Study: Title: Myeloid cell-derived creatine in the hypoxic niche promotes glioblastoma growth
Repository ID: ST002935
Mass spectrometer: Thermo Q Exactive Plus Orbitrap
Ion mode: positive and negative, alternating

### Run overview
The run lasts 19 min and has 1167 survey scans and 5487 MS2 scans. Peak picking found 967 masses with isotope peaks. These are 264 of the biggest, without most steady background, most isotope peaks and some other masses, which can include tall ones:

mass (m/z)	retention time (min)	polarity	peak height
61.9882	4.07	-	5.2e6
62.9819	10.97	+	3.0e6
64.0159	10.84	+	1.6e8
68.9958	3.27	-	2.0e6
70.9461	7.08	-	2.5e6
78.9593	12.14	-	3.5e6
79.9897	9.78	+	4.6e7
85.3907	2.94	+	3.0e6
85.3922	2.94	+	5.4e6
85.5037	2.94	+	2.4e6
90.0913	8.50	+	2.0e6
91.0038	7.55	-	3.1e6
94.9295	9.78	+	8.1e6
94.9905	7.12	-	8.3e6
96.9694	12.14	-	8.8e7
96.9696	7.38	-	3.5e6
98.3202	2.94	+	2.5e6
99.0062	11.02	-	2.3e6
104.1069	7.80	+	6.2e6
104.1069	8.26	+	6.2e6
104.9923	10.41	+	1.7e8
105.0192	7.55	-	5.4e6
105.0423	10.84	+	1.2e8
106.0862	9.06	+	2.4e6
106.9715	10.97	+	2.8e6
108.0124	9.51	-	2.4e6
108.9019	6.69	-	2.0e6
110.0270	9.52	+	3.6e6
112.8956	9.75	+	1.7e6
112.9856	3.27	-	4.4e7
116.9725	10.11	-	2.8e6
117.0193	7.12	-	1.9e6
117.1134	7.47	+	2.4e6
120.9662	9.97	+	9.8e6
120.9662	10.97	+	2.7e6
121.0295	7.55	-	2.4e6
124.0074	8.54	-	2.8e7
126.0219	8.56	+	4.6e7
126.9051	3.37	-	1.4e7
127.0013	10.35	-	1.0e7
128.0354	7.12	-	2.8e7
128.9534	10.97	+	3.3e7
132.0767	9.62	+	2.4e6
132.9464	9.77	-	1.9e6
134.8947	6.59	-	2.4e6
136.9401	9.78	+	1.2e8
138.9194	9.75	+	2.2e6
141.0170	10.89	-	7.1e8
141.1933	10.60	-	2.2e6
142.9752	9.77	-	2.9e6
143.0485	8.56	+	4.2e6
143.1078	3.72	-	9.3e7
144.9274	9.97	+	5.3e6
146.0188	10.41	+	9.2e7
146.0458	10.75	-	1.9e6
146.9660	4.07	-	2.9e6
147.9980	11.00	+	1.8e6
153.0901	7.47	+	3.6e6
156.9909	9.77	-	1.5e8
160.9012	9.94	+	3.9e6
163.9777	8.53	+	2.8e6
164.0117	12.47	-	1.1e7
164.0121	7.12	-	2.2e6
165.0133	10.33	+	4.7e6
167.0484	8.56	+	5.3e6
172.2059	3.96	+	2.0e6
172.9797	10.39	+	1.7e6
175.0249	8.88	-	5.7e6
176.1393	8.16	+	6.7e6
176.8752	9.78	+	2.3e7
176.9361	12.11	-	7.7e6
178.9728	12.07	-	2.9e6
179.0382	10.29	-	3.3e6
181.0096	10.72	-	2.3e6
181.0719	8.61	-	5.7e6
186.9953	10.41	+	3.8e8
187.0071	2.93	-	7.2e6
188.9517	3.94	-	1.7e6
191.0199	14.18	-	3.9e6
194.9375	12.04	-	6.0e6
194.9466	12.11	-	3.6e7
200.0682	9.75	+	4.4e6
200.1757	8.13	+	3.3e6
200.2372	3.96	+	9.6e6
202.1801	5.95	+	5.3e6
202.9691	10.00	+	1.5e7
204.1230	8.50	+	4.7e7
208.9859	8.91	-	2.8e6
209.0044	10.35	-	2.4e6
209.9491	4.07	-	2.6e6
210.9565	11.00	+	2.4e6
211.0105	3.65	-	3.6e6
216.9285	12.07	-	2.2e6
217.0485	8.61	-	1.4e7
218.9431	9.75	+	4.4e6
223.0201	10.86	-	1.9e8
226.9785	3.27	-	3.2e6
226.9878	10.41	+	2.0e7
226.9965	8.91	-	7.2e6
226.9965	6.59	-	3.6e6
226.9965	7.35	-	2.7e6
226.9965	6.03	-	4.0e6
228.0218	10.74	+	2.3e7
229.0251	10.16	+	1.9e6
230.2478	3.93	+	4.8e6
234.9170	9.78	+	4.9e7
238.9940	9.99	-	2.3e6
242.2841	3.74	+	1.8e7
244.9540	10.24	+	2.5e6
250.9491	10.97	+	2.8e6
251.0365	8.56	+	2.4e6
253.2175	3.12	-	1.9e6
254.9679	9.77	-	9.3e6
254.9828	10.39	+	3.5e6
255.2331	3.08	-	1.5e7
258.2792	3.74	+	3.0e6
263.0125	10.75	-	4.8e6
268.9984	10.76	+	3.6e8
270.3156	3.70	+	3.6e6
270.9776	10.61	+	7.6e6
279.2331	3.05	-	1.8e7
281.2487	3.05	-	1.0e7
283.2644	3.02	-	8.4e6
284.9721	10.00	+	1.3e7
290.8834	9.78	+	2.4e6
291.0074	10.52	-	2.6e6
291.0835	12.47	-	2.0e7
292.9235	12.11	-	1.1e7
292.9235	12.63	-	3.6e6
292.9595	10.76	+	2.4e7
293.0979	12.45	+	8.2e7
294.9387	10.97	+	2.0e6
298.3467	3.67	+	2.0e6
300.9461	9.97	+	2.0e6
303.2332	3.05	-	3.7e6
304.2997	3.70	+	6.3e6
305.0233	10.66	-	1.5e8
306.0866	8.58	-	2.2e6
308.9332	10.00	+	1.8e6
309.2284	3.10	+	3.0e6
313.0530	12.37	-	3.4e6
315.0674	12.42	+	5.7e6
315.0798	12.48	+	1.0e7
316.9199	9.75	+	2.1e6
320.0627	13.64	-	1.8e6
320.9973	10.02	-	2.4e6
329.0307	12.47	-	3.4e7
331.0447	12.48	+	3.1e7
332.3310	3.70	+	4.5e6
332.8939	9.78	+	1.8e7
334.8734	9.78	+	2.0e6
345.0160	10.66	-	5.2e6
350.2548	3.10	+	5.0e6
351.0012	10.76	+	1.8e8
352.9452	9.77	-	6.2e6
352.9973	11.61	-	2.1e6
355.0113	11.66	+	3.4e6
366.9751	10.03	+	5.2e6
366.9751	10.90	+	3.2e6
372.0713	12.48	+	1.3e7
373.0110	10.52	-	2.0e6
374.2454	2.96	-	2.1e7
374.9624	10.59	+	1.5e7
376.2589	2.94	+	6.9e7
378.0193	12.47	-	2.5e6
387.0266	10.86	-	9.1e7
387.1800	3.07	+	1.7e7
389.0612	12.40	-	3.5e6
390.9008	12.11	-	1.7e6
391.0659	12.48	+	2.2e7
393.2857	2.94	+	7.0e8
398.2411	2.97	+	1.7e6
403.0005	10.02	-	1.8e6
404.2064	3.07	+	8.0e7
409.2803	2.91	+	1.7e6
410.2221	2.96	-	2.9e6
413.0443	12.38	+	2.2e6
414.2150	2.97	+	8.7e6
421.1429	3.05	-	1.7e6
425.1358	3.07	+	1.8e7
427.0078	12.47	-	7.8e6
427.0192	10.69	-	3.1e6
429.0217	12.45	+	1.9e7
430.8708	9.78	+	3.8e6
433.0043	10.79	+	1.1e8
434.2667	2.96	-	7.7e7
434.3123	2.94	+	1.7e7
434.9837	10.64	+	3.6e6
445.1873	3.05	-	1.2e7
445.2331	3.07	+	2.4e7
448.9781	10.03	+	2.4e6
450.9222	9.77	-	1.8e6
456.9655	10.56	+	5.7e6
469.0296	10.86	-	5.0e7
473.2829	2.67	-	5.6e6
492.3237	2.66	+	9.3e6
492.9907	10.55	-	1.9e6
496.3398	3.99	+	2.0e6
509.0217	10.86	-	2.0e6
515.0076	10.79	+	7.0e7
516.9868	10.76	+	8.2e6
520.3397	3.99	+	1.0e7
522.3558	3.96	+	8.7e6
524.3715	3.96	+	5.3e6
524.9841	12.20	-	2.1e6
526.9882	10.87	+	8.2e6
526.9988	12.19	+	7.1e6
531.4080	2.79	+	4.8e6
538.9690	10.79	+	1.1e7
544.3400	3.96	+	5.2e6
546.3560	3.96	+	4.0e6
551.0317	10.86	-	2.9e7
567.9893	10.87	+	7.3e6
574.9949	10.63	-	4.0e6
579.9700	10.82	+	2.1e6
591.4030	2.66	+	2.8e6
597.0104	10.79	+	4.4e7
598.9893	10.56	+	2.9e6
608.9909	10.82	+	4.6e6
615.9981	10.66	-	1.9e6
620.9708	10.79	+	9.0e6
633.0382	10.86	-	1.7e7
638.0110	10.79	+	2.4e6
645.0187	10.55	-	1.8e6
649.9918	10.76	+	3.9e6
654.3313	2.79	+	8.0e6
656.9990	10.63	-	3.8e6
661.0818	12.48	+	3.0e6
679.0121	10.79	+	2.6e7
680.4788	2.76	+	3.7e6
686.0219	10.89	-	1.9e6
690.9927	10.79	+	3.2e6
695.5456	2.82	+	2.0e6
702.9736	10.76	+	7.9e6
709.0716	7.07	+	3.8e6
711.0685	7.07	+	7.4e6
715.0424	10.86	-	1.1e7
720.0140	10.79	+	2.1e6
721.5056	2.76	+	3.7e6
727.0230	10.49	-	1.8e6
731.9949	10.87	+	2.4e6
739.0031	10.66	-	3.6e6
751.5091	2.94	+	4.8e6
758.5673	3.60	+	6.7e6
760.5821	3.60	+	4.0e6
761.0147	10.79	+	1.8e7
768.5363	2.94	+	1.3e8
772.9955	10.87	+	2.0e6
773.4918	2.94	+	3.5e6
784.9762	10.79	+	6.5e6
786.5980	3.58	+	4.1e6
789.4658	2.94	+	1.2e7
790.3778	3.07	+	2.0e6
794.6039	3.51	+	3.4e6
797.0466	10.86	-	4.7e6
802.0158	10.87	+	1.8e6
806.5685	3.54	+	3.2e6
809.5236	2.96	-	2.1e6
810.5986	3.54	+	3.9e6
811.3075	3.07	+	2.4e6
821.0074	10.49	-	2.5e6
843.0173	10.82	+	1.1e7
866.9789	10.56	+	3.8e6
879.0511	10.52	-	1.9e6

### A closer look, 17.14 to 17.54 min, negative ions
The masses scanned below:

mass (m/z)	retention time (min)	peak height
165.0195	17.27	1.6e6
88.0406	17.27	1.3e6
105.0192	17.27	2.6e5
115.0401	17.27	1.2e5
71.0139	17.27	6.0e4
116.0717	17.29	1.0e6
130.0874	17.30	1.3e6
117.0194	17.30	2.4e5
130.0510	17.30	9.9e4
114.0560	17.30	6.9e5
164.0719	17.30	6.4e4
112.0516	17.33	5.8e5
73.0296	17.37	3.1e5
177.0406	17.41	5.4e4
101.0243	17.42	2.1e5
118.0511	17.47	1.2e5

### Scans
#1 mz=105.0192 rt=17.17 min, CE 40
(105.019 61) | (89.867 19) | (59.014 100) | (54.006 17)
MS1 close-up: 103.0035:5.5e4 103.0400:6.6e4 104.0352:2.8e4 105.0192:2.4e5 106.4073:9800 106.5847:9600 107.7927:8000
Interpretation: Ion formula C3H5O4-; adduct and structure open.
Peaks: m/z 59.014 C2H3O2-; m/z 105.019 C3H5O4- (precursor)

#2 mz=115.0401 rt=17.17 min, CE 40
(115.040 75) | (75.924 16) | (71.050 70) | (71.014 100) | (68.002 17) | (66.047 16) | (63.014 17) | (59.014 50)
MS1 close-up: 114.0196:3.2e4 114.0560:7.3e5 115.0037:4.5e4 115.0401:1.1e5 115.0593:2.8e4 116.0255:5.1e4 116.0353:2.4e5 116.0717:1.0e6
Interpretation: C5H7O3-; most likely C5H8O3 as [M-H]-. No structure assigned.
Peaks: m/z 59.014 C2H3O2-; m/z 71.014 C3H3O2-; m/z 71.050 C4H7O-; m/z 115.040 C5H7O3- (precursor)
Ranked candidates for C5H8O3 [M-H]-: 0.22 5-oxopentanoate, O=CCCCC(=O)O; 0.78 not listed

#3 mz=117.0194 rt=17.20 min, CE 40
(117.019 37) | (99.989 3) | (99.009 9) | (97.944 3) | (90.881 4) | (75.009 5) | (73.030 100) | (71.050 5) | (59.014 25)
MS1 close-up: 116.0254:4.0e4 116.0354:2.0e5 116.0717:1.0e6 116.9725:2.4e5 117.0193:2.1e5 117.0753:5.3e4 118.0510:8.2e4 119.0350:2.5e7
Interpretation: Ion formula C4H5O4-; adduct and structure open.
Peaks: m/z 59.014 C2H3O2-; m/z 73.030 C3H5O2-; m/z 75.009 C2H3O3-; m/z 99.009 C4H3O3-; m/z 117.019 C4H5O4- (precursor)

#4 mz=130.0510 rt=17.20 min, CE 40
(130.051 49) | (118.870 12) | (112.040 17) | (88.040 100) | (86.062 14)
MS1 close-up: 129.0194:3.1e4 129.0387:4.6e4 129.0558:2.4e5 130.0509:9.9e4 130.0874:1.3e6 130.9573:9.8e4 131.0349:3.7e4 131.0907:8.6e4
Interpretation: Ion formula C5H8NO3-; adduct and structure open. Likely class: Carboxylic acids and derivatives.
Peaks: m/z 86.062 C4H8NO-; m/z 88.040 C3H6NO2-; m/z 112.040 C5H6NO2-; m/z 130.051 C5H8NO3- (precursor)

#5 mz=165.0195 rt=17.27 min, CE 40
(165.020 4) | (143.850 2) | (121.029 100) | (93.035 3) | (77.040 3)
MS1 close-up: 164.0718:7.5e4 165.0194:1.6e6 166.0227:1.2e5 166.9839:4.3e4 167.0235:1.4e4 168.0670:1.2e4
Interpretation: C8H5O4-; most likely C8H6O4 as [M-H]-. No structure assigned.
Peaks: m/z 121.029 C7H5O2-; m/z 165.020 C8H5O4- (precursor)
Ranked candidates for C8H6O4 [M-H]-: 0.36 Terephthalic acid, O=C(O)c1ccc(C(=O)O)cc1; 0.64 not listed

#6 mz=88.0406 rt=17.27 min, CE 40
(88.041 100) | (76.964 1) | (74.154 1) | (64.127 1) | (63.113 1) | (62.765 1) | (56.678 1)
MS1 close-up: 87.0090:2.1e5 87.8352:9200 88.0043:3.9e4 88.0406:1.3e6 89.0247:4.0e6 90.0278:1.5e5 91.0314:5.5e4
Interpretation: Ion formula C3H6NO2-; adduct and structure open. A better scan would help confirm this.

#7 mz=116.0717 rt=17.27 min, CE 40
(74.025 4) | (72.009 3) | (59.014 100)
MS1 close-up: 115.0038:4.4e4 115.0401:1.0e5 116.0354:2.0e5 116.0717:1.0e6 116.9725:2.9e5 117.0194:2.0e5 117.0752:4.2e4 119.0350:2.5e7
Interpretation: Ion formula C5H10NO2-; adduct and structure open.
Peaks: m/z 59.014 C2H3O2-

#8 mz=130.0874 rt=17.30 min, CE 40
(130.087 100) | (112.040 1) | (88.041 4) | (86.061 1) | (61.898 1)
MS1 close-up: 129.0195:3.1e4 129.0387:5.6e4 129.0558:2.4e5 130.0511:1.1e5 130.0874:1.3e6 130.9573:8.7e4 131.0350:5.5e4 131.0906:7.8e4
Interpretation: Ion formula C6H12NO2-; adduct and structure open.
Peaks: m/z 86.061 C4H8NO-; m/z 88.041 C3H6NO2-; m/z 130.087 C6H12NO2- (precursor)

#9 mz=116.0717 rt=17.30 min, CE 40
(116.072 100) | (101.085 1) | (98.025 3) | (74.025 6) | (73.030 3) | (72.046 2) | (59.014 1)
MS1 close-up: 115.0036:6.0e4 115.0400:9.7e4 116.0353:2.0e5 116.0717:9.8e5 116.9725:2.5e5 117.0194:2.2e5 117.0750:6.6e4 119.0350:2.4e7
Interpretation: Ion formula C5H10NO2-; adduct and structure open. Likely class: Carboxylic acids and derivatives.
Peaks: m/z 59.014 C2H3O2-; m/z 72.046 C3H6NO-; m/z 73.030 C3H5O2-; m/z 74.025 C2H4NO2-; m/z 116.072 C5H10NO2- (precursor)

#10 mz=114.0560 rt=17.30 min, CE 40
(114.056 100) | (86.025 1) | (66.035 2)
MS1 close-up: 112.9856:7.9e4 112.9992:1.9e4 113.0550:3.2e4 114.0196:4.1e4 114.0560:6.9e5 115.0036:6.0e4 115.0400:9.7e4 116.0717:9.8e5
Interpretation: Proline, O=C(O)C1CCCN1 or a close isomer (C5H9NO2, [M-H]-). Likely class: Carboxylic acids and derivatives.
Peaks: m/z 66.035 C4H4N-; m/z 86.025 C3H4NO2-; m/z 114.056 C5H8NO2- (precursor)
Ranked candidates for C5H9NO2 [M-H]-: 0.48 Proline, O=C(O)C1CCCN1; 0.52 not listed

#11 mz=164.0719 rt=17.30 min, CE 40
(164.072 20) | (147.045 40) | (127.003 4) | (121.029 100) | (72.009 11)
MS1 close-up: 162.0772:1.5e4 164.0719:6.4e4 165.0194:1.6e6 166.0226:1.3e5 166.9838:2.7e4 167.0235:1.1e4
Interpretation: Tentatively Phenylalanine, NC(Cc1ccccc1)C(=O)O (C9H11NO2, [M-H]-).
Peaks: m/z 72.009 C2H2NO2-; m/z 121.029 C7H5O2-; m/z 147.045 C9H7O2-; m/z 164.072 C9H10NO2- (precursor)
Ranked candidates for C9H11NO2 [M-H]-: 0.54 Phenylalanine, NC(Cc1ccccc1)C(=O)O; 0.46 not listed

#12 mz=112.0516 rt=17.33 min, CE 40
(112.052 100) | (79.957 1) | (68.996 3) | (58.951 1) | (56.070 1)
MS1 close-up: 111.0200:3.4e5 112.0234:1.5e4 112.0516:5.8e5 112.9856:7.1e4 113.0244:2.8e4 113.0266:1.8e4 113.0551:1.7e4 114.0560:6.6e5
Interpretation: Best ion formula, uncertain: C4H6N3O-.

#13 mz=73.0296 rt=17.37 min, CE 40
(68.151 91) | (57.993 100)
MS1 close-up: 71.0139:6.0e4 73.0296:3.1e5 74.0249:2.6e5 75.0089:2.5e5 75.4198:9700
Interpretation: Best ion formula, uncertain: C3H5O2-. Possibly formed in the source. Much of the strong signal is not assigned to this ion.

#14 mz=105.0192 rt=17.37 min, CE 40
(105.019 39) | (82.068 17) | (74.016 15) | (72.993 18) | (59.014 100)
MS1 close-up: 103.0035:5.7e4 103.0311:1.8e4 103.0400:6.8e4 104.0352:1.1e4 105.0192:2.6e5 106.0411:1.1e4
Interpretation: Ion formula C3H5O4-; adduct and structure open. Likely class: Organooxygen compounds.
Peaks: m/z 59.014 C2H3O2-; m/z 72.993 C2HO3-; m/z 105.019 C3H5O4- (precursor)

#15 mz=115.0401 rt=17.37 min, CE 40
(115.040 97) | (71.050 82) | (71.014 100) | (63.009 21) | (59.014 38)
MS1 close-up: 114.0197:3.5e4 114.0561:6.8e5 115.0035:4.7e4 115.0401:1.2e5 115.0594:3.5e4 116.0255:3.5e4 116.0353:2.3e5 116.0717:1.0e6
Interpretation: C5H7O3-; most likely C5H8O3 as [M-H]-. No structure assigned.
Peaks: m/z 59.014 C2H3O2-; m/z 63.009 CH3O3-; m/z 71.014 C3H3O2-; m/z 71.050 C4H7O-; m/z 115.040 C5H7O3- (precursor)
Ranked candidates for C5H8O3 [M-H]-: 0.22 5-oxopentanoate, O=CCCCC(=O)O; 0.78 not listed

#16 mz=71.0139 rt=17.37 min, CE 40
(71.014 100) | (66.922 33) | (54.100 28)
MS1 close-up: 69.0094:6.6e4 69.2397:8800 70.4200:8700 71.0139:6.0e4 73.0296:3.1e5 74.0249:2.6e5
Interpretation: Ion formula C3H3O2-; adduct and structure open. Possibly formed in the source.

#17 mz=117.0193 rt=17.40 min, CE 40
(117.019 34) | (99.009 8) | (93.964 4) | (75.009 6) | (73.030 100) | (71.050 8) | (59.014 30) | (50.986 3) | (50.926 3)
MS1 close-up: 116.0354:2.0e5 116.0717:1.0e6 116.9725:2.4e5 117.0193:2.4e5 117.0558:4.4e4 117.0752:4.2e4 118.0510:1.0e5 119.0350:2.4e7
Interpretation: Ion formula C4H5O4-; adduct and structure open.
Peaks: m/z 59.014 C2H3O2-; m/z 73.030 C3H5O2-; m/z 75.009 C2H3O3-; m/z 99.009 C4H3O3-; m/z 117.019 C4H5O4- (precursor)

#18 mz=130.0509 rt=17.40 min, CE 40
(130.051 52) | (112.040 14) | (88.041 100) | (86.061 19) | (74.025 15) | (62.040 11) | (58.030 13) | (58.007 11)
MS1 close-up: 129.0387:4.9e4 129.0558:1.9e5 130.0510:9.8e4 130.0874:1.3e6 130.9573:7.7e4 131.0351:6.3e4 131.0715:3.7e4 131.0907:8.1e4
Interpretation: Ion formula C5H8NO3-; adduct and structure open. A better scan would help confirm this. The spectrum may be mixed.
Peaks: m/z 58.030 C2H4NO-; m/z 74.025 C2H4NO2-; m/z 86.061 C4H8NO-; m/z 88.041 C3H6NO2-; m/z 112.040 C5H6NO2-; m/z 130.051 C5H8NO3- (precursor)

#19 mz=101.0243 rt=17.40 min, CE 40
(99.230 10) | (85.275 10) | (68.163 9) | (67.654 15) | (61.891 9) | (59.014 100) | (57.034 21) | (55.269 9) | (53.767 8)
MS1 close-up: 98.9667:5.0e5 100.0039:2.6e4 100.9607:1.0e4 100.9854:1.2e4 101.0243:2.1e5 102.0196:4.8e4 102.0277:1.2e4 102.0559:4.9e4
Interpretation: Best ion formula, uncertain: C4H5O3-.
Peaks: m/z 57.034 C3H5O-; m/z 59.014 C2H3O2-

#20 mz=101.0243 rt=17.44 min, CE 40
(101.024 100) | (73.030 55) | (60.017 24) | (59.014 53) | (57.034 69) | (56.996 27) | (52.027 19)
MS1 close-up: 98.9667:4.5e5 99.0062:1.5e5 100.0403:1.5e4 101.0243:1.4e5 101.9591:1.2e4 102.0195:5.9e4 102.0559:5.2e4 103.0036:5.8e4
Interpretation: Ion formula C4H5O3-; adduct and structure open.
Peaks: m/z 57.034 C3H5O-; m/z 59.014 C2H3O2-; m/z 73.030 C3H5O2-; m/z 101.024 C4H5O3- (precursor)

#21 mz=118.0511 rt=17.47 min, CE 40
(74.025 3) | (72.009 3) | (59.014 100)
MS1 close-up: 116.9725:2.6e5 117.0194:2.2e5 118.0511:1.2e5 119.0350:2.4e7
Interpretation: C4H8NO3-; most likely C4H9NO3 as [M-H]-. No structure assigned. Likely class: Carboxylic acids and derivatives.
Peaks: m/z 59.014 C2H3O2-
Ranked candidates for C4H9NO3 [M-H]-: 0.44 threonine, CC(O)C(N)C(=O)O; 0.09 N-hydroxy-N-(2-hydroxyethyl)acetamide, CC(=O)N(O)CCO; 0.08 .gamma.-Amino-.beta.-hydroxybutyric acid, NCC(O)CC(=O)O; 0.08 N-ethoxy-N-hydroxyacetamide, CCON(O)C(C)=O; 0.05 N-hydroxy-N-(1-hydroxyethyl)acetamide, CC(=O)N(O)C(C)O; 0.26 not listed

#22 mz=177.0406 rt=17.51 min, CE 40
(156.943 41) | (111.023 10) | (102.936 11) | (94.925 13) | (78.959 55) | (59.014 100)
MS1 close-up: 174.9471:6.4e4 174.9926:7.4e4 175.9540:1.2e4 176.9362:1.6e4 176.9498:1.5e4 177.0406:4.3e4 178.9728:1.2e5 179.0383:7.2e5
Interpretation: Best ion formula, uncertain: C6H9O6-. Much of the strong signal is not assigned to this ion.

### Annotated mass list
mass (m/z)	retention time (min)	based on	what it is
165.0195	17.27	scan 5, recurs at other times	probably C8H6O4 [M-H]- (perhaps background, or a peak's tail)
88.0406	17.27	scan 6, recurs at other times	probably C3H6NO2- (perhaps background, or a peak's tail)
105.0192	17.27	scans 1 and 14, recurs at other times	C3H5O4- (perhaps background, or a peak's tail)
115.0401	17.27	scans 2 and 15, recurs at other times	probably C5H8O3 [M-H]- (perhaps background, or a peak's tail)
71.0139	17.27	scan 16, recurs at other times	probably C3H3O2- (perhaps background, or a peak's tail)
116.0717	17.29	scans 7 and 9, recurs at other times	C5H10NO2- (perhaps background, or a peak's tail)
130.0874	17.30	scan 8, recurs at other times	C6H12NO2- (perhaps background, or a peak's tail)
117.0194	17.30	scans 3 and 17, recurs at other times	C4H5O4- (perhaps background, or a peak's tail)
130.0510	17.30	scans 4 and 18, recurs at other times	C5H8NO3- (perhaps background, or a peak's tail)
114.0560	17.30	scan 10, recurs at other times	Proline or an isomer, C5H9NO2 [M-H]- (perhaps background, or a peak's tail)
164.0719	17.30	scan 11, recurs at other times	tentatively Phenylalanine, C9H11NO2 [M-H]- (perhaps background, or a peak's tail)
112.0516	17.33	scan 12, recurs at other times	tentatively C4H6N3O- (perhaps background, or a peak's tail)
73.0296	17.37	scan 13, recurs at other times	tentatively C3H5O2- (the spectrum may be mixed) (perhaps background, or a peak's tail)
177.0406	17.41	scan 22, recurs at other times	tentatively C6H9O6- (the spectrum may be mixed) (perhaps background, or a peak's tail)
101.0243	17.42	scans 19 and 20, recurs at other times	tentatively C4H5O3- (perhaps background, or a peak's tail)
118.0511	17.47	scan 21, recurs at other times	probably C4H9NO3 [M-H]- (perhaps background, or a peak's tail)